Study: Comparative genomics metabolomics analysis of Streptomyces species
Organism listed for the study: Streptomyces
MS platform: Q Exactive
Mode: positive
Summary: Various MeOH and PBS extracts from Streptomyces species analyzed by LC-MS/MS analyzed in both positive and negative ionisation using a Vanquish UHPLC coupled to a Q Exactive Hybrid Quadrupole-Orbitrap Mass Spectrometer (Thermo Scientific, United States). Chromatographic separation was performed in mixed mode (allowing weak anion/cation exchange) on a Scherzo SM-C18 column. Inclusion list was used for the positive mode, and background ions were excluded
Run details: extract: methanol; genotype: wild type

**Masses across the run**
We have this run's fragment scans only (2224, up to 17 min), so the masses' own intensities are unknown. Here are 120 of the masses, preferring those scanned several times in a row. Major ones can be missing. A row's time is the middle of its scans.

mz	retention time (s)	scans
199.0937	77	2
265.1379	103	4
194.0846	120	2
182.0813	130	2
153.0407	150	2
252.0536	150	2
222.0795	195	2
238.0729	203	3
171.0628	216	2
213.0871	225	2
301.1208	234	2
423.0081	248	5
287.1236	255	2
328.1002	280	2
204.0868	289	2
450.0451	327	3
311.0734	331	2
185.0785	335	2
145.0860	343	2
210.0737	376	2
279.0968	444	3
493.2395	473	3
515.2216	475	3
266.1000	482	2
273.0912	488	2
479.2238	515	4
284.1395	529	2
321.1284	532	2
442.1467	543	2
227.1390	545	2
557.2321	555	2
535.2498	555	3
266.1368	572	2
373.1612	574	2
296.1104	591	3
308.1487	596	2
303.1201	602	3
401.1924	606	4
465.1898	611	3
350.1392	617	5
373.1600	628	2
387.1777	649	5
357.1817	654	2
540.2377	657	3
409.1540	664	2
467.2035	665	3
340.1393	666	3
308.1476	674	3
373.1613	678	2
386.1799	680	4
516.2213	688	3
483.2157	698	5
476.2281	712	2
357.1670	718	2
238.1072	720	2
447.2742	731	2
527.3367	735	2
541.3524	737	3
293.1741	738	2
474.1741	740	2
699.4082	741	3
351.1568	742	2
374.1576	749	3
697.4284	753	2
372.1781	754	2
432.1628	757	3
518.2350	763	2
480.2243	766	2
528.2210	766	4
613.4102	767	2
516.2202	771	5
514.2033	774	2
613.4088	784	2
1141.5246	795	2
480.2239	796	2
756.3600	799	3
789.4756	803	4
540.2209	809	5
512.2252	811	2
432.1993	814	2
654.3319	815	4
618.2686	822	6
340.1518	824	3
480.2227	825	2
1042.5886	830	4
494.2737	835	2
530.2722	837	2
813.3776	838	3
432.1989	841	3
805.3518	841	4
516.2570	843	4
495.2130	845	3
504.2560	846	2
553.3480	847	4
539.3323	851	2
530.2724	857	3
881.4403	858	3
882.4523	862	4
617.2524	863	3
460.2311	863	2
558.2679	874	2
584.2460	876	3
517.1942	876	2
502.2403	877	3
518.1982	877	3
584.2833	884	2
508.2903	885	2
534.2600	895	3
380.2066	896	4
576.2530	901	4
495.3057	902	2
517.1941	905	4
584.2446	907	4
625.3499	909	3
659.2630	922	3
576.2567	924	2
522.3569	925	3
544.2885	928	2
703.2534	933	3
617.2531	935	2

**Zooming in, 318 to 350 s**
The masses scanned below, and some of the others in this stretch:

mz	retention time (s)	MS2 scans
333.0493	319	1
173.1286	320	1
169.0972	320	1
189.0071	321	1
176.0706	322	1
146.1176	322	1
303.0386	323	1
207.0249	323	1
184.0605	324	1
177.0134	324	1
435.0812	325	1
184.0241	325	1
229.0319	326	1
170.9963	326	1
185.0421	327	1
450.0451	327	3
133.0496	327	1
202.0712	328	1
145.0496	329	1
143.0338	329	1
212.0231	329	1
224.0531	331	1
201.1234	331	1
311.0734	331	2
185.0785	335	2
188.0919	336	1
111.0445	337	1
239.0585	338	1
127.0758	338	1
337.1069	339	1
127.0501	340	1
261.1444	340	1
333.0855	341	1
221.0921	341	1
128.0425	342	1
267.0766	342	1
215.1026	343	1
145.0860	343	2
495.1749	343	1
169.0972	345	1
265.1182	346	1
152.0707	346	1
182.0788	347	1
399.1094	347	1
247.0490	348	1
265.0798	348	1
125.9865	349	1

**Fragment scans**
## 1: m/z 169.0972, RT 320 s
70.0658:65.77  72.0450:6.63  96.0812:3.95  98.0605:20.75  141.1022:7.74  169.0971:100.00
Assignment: Likely Cyclo(-Ala-Pro), CC1N=C(O)C2CCCN2C1=O (C8H12N2O2, [M+H]+). Confidence 0.71. Class: Carboxylic acids and derivatives.
Chance of each structure for C8H12N2O2 [M+H]+: Cyclo(-Ala-Pro), CC1N=C(O)C2CCCN2C1=O 0.71; not listed 0.29
Fragment ions: 70.0658: C4H8N+ pyrrolinium (proline/pyrrolidine immonium); 72.0450: C3H6NO+; 96.0812: C6H10N+; 98.0605: C5H8NO+; 141.1022: C7H13N2O+; 169.0971: C8H13N2O2+ (precursor)

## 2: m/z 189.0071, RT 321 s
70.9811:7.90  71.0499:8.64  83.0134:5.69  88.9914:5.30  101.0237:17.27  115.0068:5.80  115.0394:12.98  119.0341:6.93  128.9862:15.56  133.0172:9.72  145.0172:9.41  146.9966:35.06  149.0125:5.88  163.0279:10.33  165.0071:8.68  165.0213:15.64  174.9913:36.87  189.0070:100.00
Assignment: Reads as calcium adduct ion (CaC6H8NO2Na+). Confidence 0.61.

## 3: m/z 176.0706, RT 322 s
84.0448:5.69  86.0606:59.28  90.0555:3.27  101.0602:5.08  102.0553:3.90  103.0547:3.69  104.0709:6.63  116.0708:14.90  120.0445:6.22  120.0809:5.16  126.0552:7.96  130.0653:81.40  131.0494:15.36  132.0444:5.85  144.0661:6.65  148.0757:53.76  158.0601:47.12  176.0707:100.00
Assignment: Composition C10H10NO2+; not identified further. Confidence 0.97.
Fragment ions: 84.0448: C4H6NO+; 103.0547: C8H7+; 120.0445: C7H6NO+; 120.0809: C8H10N+; 126.0552: C6H8NO2+; 130.0653: C9H8N+; 131.0494: C9H7O+; 132.0444: C8H6NO+; 148.0757: C9H10NO+; 158.0601: C10H8NO+; 176.0707: C10H10NO2+ (precursor)

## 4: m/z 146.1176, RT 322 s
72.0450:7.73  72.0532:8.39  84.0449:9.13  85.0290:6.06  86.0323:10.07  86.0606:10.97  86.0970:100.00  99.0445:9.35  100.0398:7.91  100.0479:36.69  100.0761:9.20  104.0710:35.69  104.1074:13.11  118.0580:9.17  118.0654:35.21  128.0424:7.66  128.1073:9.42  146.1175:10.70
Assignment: Composition C7H16NO2+; not identified further. Confidence 1.00. Class: Carboxylic acids and derivatives.
Fragment ions: 72.0450: C3H6NO+; 84.0449: C4H6NO+; 86.0606: C4H8NO+; 86.0970: C5H12N+; 100.0761: C5H10NO+; 104.0710: C4H10NO2+; 104.1074: C5H14NO+; 128.1073: C7H14NO+; 146.1175: C7H16NO2+ (precursor)

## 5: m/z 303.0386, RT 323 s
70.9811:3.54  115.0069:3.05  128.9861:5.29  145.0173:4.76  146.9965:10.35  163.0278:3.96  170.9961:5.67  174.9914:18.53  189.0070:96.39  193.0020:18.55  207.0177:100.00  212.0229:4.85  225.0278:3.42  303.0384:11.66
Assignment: Reads as metal adduct ion. Confidence 0.81.

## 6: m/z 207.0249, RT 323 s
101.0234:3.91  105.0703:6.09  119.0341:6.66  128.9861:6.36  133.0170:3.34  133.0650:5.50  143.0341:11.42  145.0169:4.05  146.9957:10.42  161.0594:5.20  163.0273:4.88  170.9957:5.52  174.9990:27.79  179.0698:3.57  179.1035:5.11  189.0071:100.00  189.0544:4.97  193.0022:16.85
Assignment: Losses from the precursor: CH4O to 174.9990. Fragments with one fitting formula: 143.0341 C6H7O4+, 119.0341 C4H7O4+.

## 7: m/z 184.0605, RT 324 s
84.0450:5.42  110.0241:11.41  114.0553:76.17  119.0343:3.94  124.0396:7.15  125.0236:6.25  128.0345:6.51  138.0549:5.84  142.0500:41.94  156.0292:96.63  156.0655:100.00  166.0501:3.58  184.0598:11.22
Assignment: Composition C8H10NO4+; not identified further. Confidence 1.00.
Fragment ions: 84.0450: C4H6NO+; 110.0241: C5H4NO2+; 114.0553: C5H8NO2+; 124.0396: C6H6NO2+; 125.0236: C6H5O3+; 128.0345: C5H6NO3+; 138.0549: C7H8NO2+; 142.0500: C6H8NO3+; 156.0292: C6H6NO4+; 156.0655: C7H10NO3+; 184.0598: C8H10NO4+ (precursor)

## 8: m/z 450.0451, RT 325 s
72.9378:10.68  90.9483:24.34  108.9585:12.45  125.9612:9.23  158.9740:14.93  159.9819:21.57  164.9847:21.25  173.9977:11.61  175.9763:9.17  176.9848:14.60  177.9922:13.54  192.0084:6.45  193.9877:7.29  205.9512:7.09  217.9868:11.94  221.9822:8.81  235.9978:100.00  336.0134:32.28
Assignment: Reads as inorganic or metal-containing ion. Confidence 0.80.

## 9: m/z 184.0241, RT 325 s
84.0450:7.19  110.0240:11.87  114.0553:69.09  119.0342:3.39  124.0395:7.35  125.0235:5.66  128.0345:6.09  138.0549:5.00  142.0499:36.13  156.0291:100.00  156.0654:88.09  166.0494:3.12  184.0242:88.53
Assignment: [M+H]+ of C7H5NO5; a weak lead is Chelidamic acid, O=C(O)c1cc(=O)cc(C(=O)O)[nH]1 or something close to it.

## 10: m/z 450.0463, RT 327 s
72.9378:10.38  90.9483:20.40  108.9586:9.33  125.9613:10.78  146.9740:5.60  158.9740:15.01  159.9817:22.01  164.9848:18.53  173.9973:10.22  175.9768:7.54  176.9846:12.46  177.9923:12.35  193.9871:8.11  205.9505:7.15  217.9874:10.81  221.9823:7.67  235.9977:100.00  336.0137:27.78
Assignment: Reads as inorganic or metal-containing ion. Confidence 0.80.

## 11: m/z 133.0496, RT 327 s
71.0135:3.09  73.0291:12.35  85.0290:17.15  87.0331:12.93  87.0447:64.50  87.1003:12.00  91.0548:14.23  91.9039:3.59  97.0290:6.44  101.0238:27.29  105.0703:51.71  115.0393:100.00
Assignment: Likely formula C5H8O4 ([M+H]+, ion C5H9O4+). Confidence 0.97.
Chance of each structure for C5H8O4 [M+H]+: 4-Methoxy-4-oxobutanoic acid, COC(=O)CCC(=O)O 0.18; Glutaric acid, O=C(O)CCCC(=O)O 0.04; not listed 0.78
Fragment ions: 73.0291: C3H5O2+; 85.0290: C4H5O2+; 87.0447: C4H7O2+; 97.0290: C5H5O2+; 101.0238: C4H5O3+; 115.0393: C5H7O3+

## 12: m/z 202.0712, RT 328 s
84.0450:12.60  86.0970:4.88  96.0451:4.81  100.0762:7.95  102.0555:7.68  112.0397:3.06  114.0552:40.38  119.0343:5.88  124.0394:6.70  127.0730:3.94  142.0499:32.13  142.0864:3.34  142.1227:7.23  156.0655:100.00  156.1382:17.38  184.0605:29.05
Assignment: Likely formula C8H11NO5 ([M+H]+, ion C8H12NO5+). Confidence 0.74.
Fragment ions: 84.0450: C4H6NO+; 86.0970: C5H12N+; 96.0451: C5H6NO+; 100.0762: C5H10NO+; 102.0555: C4H8NO2+; 114.0552: C5H8NO2+; 119.0343: C4H7O4+; 124.0394: C6H6NO2+; 142.0499: C6H8NO3+; 156.0655: C7H10NO3+; 184.0605: C8H10NO4+

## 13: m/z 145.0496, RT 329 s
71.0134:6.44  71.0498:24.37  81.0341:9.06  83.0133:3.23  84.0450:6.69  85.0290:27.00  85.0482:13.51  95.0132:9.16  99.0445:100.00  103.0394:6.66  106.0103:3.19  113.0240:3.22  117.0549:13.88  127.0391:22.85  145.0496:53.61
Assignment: Composition C6H9O4+; not identified further. Confidence 1.00.
Fragment ions: 71.0134: C3H3O2+; 71.0498: C4H7O+; 81.0341: C5H5O+; 85.0290: C4H5O2+; 95.0132: C5H3O2+; 99.0445: C5H7O2+; 103.0394: C4H7O3+; 117.0549: C5H9O3+; 127.0391: C6H7O3+; 145.0496: C6H9O4+ (precursor)

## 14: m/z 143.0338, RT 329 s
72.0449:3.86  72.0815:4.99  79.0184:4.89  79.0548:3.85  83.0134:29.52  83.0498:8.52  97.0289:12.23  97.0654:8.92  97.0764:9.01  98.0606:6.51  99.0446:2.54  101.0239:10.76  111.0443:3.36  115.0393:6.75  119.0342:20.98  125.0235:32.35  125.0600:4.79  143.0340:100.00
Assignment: Composition C6H7O4+; not identified further. Confidence 0.98.
Fragment ions: 79.0184: C5H3O+; 83.0134: C4H3O2+; 97.0289: C5H5O2+; 99.0446: C5H7O2+; 101.0239: C4H5O3+; 115.0393: C5H7O3+; 125.0235: C6H5O3+; 143.0340: C6H7O4+ (precursor)

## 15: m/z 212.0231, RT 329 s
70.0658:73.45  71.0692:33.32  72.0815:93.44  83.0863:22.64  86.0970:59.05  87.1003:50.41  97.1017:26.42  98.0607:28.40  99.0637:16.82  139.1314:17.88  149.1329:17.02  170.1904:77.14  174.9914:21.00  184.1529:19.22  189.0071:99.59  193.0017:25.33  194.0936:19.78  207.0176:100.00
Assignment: Fragments with one fitting formula: 72.0815 C4H10N+, 70.0658 C4H8N+. Possible markers: 70.0658 (proline immonium).

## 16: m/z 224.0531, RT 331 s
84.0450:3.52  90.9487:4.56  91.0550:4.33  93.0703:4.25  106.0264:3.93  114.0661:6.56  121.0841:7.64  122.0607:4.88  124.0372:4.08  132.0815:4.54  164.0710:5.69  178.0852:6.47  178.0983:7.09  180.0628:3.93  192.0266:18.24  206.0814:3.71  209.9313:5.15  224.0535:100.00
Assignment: Comes out with scan 12, and together they fit one molecule, C8H11NO5, as [M+H]+ there and [M+Na]+ here. That would make the ion C8H11NNaO5+.

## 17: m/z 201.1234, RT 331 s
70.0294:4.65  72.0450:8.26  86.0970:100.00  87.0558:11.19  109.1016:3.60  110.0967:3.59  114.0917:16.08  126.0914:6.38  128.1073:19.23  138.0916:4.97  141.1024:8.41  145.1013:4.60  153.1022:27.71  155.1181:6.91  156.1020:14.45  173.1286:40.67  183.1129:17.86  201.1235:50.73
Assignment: Composition C9H17N2O3+; not identified further. Confidence 1.00. Class: Carboxylic acids and derivatives.
Fragment ions: 70.0294: C3H4NO+; 72.0450: C3H6NO+; 86.0970: C5H12N+; 87.0558: C3H7N2O+; 114.0917: C6H12NO+; 126.0914: C7H12NO+; 128.1073: C7H14NO+; 138.0916: C8H12NO+; 141.1024: C7H13N2O+; 153.1022: C8H13N2O+; 155.1181: C8H15N2O+; 156.1020: C8H14NO2+; 173.1286: C8H17N2O2+; 183.1129: C9H15N2O2+; 201.1235: C9H17N2O3+ (precursor)

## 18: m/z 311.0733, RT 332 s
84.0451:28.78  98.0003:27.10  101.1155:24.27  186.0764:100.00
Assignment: Composition C12H16NaO8+; not identified further. This scan alone may not settle the call. Some main peaks are unassigned, so the spectrum may be mixed.

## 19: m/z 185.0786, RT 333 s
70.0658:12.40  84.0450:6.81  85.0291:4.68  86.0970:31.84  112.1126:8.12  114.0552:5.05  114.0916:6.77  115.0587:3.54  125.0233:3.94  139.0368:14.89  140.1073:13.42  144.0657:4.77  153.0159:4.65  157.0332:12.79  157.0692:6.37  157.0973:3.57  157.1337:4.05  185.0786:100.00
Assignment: Losses from the precursor: C2H6O to 139.0368. Fragments with one fitting formula: 144.0657 C6H10NO3+, 125.0233 C6H5O3+, 114.0552 C5H8NO2+.

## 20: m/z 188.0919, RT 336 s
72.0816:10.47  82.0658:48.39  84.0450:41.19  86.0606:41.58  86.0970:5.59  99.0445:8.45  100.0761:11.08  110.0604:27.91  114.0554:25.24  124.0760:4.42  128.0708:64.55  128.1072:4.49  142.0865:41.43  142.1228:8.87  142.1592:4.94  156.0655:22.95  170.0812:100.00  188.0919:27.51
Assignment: Likely formula C8H13NO4 ([M+H]+, ion C8H14NO4+). Confidence 0.72.
Fragment ions: 72.0816: C4H10N+; 82.0658: C5H8N+; 84.0450: C4H6NO+; 86.0606: C4H8NO+; 86.0970: C5H12N+; 99.0445: C5H7O2+; 100.0761: C5H10NO+; 110.0604: C6H8NO+; 114.0554: C5H8NO2+; 124.0760: C7H10NO+; 128.0708: C6H10NO2+; 142.0865: C7H12NO2+; 156.0655: C7H10NO3+; 170.0812: C8H12NO3+; 188.0919: C8H14NO4+ (precursor)

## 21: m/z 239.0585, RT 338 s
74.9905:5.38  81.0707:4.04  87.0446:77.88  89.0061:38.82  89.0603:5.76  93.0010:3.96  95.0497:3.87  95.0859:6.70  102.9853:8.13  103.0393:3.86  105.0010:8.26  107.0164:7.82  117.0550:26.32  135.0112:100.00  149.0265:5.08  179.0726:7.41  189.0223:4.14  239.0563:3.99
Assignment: Likely formula C8H14O6S ([M+H]+, ion C8H15O6S+). Confidence 0.95.
Chance of each structure for C8H14O6S [M+H]+: COC(=O)C(O)CSCC(O)C(=O)OC (in silico) 0.13; COC(CSCC(OC)C(=O)O)C(=O)O (in silico) 0.06; not listed 0.81
Fragment ions: 74.9905: C2H3OS+; 81.0707: C6H9+; 87.0446: C4H7O2+; 89.0061: C3H5OS+; 89.0603: C4H9O2+; 95.0859: C7H11+; 102.9853: C3H3O2S+; 105.0010: C3H5O2S+; 107.0164: C3H7O2S+; 117.0550: C5H9O3+; 135.0112: C4H7O3S+; 149.0265: C5H9O3S+; 189.0223: C7H9O4S+; 239.0563: C8H15O6S+ (precursor)

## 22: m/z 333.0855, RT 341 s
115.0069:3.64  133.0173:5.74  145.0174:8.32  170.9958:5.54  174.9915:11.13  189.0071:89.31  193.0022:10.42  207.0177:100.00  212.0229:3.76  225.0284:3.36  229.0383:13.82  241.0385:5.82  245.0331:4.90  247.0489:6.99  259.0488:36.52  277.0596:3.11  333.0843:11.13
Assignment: Reads as metal adduct ion. Confidence 0.83.

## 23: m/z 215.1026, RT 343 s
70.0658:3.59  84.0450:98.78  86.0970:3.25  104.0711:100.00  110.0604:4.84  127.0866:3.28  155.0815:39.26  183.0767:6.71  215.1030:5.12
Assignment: Likely formula C9H14N2O4 ([M+H]+, ion C9H15N2O4+). Confidence 0.81. Class: Carboxylic acids and derivatives.
Chance of each structure for C9H14N2O4 [M+H]+: COC(=O)C(C)NC(=O)C1CCC(=O)N1 0.19; not listed 0.81
Fragment ions: 84.0450: C4H6NO+; 104.0711: C4H10NO2+; 110.0604: C6H8NO+; 155.0815: C7H11N2O2+; 183.0767: C8H11N2O3+; 215.1030: C9H15N2O4+ (precursor)

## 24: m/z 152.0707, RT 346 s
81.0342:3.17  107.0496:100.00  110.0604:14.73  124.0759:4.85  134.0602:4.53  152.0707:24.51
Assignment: Composition C8H10NO2+; not identified further. Confidence 1.00.
Fragment ions: 107.0496: C7H7O+; 110.0604: C6H8NO+; 124.0759: C7H10NO+; 134.0602: C8H8NO+; 152.0707: C8H10NO2+ (precursor)

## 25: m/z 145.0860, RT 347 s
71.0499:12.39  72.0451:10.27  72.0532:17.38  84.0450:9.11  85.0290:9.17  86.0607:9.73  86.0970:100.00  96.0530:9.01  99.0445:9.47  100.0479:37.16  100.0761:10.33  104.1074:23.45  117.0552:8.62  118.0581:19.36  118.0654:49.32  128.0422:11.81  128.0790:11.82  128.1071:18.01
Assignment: Fragments with one fitting formula: 117.0552 C5H9O3+, 100.0761 C5H10NO+, 99.0445 C5H7O2+, 86.0607 C4H8NO+, 85.0290 C4H5O2+, 84.0450 C4H6NO+, 72.0451 C3H6NO+.

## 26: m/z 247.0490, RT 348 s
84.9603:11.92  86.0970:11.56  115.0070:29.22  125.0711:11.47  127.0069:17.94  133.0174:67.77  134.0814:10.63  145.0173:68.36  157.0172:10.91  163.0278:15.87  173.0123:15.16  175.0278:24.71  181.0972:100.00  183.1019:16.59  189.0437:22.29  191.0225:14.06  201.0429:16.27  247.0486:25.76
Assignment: Losses from the precursor: CH2O2 to 201.0429, C5H8O4 to 115.0070. Fragments with one fitting formula: 125.0711 C6H9N2O+.

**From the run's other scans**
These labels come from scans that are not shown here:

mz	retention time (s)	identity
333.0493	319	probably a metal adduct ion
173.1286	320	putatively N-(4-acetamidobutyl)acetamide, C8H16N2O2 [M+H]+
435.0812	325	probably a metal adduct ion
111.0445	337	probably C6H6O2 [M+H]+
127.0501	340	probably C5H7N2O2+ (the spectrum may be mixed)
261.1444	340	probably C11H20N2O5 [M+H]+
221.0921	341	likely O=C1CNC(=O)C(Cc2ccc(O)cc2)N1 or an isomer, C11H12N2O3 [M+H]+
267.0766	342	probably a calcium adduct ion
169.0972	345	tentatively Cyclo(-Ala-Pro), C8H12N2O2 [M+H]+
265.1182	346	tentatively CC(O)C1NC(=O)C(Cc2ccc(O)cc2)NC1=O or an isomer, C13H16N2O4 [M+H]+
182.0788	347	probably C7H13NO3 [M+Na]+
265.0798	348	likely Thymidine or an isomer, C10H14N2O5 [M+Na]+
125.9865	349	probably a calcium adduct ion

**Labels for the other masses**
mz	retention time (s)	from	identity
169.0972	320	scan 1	likely Cyclo(-Ala-Pro), C8H12N2O2 [M+H]+
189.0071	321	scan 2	probably a calcium adduct ion
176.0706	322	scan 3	C10H10NO2+
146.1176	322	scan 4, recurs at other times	C7H16NO2+ (perhaps background, or a peak's tail)
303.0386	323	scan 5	probably a metal adduct ion
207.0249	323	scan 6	unassigned
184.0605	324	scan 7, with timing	probably [M+H-H2O]+ of the molecule that gives 202.0712 (C8H11NO5)
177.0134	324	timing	probably [M+2Na-H]+ of the molecule that gives 133.0496 (C5H8O4)
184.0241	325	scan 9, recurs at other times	tentatively Chelidamic acid or an isomer, C7H5NO5 [M+H]+ (perhaps background, or a peak's tail)
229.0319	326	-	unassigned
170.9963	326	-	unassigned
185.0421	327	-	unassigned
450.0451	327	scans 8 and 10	probably an inorganic or metal-containing ion
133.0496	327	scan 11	probably C5H8O4 [M+H]+
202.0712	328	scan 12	probably C8H11NO5 [M+H]+
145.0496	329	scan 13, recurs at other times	C6H9O4+ (perhaps background, or a peak's tail)
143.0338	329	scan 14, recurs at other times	C6H7O4+ (perhaps background, or a peak's tail)
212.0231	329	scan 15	unassigned
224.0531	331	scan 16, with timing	probably [M+Na]+ of the molecule that gives 202.0712 (C8H11NO5)
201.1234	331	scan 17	C9H17N2O3+
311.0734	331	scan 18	probably C12H16NaO8+ (the spectrum may be mixed)
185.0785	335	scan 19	unassigned
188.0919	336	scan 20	probably C8H13NO4 [M+H]+
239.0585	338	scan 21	probably C8H14O6S [M+H]+
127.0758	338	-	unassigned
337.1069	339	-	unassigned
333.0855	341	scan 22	probably a metal adduct ion
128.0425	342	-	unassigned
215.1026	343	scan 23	probably C9H14N2O4 [M+H]+
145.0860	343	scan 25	unassigned
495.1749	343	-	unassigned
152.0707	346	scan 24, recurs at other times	C8H10NO2+ (perhaps background, or a peak's tail)
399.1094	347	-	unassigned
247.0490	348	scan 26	unassigned

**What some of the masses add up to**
- At 327 s, 2 masses probably come from one molecule, C5H8O4: 133.0496 [M+H]+ and 177.0134 [M+2Na-H]+.
- At 328 s, 3 masses probably come from one molecule, C8H11NO5: 202.0712 [M+H]+, 224.0531 [M+Na]+ and 184.0605 [M+H-H2O]+.